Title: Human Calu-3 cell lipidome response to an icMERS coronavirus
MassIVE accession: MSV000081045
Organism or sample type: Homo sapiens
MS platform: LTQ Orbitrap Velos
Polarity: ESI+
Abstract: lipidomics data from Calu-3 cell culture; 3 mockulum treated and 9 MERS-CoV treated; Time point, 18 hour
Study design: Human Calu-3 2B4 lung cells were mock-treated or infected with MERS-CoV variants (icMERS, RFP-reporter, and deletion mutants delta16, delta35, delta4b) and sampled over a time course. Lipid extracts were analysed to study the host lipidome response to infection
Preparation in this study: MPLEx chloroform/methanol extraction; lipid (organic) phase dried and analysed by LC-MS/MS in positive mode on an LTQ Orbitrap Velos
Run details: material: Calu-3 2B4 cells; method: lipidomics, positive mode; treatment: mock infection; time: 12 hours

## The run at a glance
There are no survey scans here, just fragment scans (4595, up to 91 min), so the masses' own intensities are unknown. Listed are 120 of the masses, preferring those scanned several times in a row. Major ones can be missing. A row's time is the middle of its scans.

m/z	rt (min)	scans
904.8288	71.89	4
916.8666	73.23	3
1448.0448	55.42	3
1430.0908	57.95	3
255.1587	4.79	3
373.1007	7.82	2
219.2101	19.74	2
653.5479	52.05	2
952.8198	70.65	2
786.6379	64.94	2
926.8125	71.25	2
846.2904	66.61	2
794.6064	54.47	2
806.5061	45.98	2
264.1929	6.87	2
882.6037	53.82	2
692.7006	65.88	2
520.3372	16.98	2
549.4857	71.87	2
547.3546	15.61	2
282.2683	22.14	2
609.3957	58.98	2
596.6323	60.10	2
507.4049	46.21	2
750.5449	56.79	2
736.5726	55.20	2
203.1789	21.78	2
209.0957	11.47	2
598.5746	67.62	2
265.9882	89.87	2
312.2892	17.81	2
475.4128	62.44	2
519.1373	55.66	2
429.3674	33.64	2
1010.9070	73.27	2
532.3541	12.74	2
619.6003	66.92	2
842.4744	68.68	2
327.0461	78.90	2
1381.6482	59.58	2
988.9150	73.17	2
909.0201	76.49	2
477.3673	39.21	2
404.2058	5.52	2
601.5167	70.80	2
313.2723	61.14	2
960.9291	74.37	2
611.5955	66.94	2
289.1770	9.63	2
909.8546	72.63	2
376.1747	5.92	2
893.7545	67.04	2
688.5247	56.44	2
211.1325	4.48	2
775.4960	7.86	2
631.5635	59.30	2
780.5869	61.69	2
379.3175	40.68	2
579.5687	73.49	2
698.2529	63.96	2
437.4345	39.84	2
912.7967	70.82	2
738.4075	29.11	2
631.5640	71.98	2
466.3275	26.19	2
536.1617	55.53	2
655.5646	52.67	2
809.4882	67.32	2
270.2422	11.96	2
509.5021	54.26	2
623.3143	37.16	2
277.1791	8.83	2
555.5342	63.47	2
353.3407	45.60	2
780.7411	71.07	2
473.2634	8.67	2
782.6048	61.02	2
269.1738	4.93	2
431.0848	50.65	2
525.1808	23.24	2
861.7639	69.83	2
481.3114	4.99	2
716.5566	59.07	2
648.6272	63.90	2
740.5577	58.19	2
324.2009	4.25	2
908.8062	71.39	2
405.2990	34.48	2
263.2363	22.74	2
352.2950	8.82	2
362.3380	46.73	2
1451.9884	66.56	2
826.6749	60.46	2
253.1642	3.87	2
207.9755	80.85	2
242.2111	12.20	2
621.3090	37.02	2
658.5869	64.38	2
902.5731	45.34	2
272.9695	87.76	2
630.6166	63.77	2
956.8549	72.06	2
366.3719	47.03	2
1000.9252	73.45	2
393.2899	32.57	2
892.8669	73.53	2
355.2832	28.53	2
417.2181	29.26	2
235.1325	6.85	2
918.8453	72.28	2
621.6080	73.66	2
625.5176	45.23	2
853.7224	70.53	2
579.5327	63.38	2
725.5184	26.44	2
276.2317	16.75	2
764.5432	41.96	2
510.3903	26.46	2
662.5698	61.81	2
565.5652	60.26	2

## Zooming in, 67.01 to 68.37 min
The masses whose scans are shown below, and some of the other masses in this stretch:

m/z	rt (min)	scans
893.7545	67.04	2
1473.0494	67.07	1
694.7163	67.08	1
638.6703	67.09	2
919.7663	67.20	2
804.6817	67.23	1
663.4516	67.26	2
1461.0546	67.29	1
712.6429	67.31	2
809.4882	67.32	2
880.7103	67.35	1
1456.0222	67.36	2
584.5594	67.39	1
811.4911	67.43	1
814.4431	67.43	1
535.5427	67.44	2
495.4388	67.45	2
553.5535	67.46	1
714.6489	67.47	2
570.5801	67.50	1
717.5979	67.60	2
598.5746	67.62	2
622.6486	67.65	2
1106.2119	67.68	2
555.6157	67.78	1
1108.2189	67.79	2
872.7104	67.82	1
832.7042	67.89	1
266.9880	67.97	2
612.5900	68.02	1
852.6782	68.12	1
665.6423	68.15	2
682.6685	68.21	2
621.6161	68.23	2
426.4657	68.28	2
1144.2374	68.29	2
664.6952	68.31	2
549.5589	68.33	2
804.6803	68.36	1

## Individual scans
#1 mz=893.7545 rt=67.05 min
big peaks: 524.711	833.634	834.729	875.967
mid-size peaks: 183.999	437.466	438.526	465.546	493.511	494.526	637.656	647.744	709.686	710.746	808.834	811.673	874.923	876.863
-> Ion formula probably C53H101N2O8+. Another ion of the same compound would help confirm this.

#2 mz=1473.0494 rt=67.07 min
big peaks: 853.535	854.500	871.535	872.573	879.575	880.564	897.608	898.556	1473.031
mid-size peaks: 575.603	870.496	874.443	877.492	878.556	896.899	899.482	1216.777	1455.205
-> Ion formula probably C81H152NO17P2+. Much of the strong signal is not assigned to this ion.

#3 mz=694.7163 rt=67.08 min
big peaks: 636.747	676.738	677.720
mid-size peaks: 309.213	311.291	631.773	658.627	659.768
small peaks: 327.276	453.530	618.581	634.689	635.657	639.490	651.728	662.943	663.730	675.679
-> Reads as inorganic or metal-containing ion.

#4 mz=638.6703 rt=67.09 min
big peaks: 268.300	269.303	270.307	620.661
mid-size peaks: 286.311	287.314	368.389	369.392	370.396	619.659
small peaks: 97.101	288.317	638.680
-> Ion formula probably C42H86NO2+. The selected precursor is its M+2 isotope peak.

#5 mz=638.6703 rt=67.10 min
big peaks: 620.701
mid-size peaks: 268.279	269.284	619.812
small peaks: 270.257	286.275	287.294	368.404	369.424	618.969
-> Reads as inorganic or metal-containing ion.

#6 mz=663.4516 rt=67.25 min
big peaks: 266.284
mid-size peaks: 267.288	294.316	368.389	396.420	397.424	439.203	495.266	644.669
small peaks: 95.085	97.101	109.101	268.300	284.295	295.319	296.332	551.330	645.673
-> The ion is C42H64O4P+. A better scan would help confirm this. Much of the strong signal is not assigned to this ion.

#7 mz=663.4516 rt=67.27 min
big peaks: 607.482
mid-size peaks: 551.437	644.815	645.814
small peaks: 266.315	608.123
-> The ion is C42H64O4P+. A better scan would help confirm this. Much of the strong signal is not assigned to this ion.

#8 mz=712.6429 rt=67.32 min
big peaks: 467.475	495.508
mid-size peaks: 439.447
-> The ion is C43H86NO6+. A better scan would help confirm this. Much of the strong signal is not assigned to this ion.

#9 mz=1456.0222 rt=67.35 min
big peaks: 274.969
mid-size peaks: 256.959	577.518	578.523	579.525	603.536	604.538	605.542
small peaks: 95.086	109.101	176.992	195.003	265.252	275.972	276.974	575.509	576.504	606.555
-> Ion formula probably C81H149O17P2+. Another ion of the same compound would help confirm this.

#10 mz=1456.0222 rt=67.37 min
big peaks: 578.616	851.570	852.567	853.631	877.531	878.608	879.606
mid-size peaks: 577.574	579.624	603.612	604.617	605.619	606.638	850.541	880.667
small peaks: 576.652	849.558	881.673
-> Ion formula probably C81H149O17P2+. Another ion of the same compound would help confirm this. Much of the strong signal is not assigned to this ion.

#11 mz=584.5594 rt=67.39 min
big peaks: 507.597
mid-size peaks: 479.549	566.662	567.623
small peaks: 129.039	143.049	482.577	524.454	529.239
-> Ion formula probably C36H74NO4+. A better scan would help confirm this. Much of the strong signal is not assigned to this ion.

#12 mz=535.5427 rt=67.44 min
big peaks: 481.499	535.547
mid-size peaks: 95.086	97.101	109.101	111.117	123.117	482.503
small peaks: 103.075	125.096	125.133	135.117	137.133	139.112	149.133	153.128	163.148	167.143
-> Reads as inorganic or metal-containing ion. A better scan would help confirm this.

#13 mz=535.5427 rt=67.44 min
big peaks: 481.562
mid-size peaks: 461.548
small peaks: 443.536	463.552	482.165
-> Reads as inorganic or metal-containing ion. A better scan would help confirm this.

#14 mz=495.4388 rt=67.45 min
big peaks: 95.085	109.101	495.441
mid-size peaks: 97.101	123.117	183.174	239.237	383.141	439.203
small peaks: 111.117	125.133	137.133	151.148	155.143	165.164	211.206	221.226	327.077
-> Ion formula probably C31H59O4+.
Assigned peaks:
95.085 C7H11+
97.101 C7H13+
109.101 C8H13+
111.117 C8H15+
123.117 C9H15+
137.133 C10H17+
151.148 C11H19+
155.143 C10H19O+
165.164 C12H21+
183.174 C12H23O+
211.206 C14H27O+
221.226 C16H29+
239.237 C16H31O+
495.441 C31H59O4+ precursor

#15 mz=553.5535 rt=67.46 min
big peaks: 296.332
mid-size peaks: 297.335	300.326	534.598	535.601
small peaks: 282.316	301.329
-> Reads as inorganic or metal-containing ion. A better scan would help confirm this.

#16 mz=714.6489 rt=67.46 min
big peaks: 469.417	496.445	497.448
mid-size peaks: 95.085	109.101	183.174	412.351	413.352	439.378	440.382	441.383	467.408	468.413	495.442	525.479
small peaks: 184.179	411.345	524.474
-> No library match. Formula: undetermined. Fragments with one fitting formula: 109.101 C8H13+, 95.085 C7H11+.

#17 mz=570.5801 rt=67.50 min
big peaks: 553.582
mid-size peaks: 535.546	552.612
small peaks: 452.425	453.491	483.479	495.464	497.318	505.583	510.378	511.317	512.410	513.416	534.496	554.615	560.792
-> Ion formula probably C36H76NO3+.
Assigned peaks:
535.546 C36H71O2+

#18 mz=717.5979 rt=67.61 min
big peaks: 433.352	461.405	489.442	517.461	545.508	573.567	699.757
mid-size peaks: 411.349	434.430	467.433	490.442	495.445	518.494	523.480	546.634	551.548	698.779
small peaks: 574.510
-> Ion formula probably C43H82NaO6+. A better scan would help confirm this.

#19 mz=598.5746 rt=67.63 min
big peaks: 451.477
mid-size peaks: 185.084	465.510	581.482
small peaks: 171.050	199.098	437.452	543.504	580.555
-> Ion formula probably C37H76NO4+.

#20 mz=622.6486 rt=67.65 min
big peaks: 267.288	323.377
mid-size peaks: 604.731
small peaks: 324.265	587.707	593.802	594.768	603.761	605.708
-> Ion formula probably C41H84NO2+. A better scan would help confirm this. Much of the strong signal is not assigned to this ion.

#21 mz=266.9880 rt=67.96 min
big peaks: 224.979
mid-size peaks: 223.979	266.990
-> Reads as inorganic or metal-containing ion.

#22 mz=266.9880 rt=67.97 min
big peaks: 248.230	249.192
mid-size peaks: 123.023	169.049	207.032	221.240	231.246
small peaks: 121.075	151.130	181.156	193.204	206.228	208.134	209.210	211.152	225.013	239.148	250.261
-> Reads as inorganic or metal-containing ion. A better scan would help confirm this.

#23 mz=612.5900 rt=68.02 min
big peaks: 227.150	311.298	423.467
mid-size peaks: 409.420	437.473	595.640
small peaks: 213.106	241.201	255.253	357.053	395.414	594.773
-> Ion formula probably C38H78NO4+.

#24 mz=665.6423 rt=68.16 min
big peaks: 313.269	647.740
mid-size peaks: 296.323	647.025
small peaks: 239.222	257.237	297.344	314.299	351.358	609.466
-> Ion formula probably C43H85O4+. Much of the strong signal is not assigned to this ion.

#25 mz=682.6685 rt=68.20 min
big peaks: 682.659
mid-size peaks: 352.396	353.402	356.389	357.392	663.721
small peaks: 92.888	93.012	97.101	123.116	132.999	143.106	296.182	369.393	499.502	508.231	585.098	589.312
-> Ion formula probably C43H88NO4+.

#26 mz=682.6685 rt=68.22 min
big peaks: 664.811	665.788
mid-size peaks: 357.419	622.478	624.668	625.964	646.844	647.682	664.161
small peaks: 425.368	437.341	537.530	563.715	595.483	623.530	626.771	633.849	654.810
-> Ion formula probably C43H88NO4+.

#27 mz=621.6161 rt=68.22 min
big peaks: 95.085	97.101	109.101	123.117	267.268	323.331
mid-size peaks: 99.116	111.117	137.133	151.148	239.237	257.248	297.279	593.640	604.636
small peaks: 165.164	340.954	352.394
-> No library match. Candidate ion formulas, none certain: C41H81O3+, score 0.78. If right, neutral C41H80O3, [M+H]+. Assuming C41H81O3+: peaks explained: 323.331 C22H43O+, 297.279 C19H37O2+, 267.268 C18H35O+, 257.248 C16H33O2+, 239.237 C16H31O+, 165.164 C12H21+, 151.148 C11H19+, 137.133 C10H17+, 123.117 C9H15+, 111.117 C8H15+, 109.101 C8H13+, 99.116 C7H15+, 97.101 C7H13+, 95.085 C7H11+.

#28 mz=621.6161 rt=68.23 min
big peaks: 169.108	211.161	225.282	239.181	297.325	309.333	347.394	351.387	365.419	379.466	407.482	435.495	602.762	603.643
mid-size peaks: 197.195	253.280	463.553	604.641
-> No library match. Formula: undetermined. Fragments with one fitting formula: 169.108 C7H13N4O+.

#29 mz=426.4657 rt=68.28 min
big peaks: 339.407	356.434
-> The ion is C28H60NO+. A better scan would help confirm this.

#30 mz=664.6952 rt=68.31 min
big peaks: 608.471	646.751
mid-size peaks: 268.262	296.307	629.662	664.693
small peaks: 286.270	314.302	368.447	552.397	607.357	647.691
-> The ion is C44H90NO2+. A better scan would help confirm this. Much of the strong signal is not assigned to this ion.

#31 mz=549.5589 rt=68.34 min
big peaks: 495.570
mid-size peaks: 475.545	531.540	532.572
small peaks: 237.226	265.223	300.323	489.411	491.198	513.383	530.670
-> Ion formula probably C37H73O2+. A better scan would help confirm this.

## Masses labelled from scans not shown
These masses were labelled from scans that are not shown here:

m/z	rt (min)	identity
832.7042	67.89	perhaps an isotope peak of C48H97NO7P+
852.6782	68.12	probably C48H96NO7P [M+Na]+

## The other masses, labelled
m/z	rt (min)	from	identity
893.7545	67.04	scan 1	tentatively C53H101N2O8+
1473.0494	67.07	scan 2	tentatively C81H152NO17P2+ (the spectrum may be mixed)
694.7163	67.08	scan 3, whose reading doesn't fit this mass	unknown
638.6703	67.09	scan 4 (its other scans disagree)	perhaps an isotope peak of C42H86NO2+
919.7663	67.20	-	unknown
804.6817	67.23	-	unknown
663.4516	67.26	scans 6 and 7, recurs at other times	probably C42H64O4P+ (the spectrum may be mixed) (perhaps background, or a peak's tail)
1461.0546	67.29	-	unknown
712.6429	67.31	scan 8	probably C43H86NO6+ (the spectrum may be mixed)
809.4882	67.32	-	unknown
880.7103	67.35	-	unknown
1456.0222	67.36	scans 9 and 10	tentatively C81H149O17P2+
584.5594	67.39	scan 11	tentatively C36H74NO4+ (the spectrum may be mixed)
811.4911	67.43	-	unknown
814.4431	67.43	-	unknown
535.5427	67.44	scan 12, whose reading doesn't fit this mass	unknown
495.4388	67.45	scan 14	tentatively C31H59O4+
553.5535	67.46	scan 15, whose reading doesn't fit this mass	unknown
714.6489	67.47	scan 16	unknown
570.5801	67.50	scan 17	tentatively C36H76NO3+
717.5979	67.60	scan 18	tentatively C43H82NaO6+
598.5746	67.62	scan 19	tentatively C37H76NO4+
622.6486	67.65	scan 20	tentatively C41H84NO2+ (the spectrum may be mixed)
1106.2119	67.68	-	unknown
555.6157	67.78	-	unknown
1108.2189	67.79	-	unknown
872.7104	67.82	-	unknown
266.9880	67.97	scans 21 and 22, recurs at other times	probably an inorganic or metal-containing ion (perhaps background, or a peak's tail)
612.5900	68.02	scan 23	tentatively C38H78NO4+
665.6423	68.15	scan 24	tentatively C43H85O4+ (the spectrum may be mixed)
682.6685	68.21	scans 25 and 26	tentatively C43H88NO4+
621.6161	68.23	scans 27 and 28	unknown
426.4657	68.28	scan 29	probably C28H60NO+
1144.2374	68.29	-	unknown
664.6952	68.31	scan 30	probably C44H90NO2+ (the spectrum may be mixed)
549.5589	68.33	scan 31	tentatively C37H73O2+
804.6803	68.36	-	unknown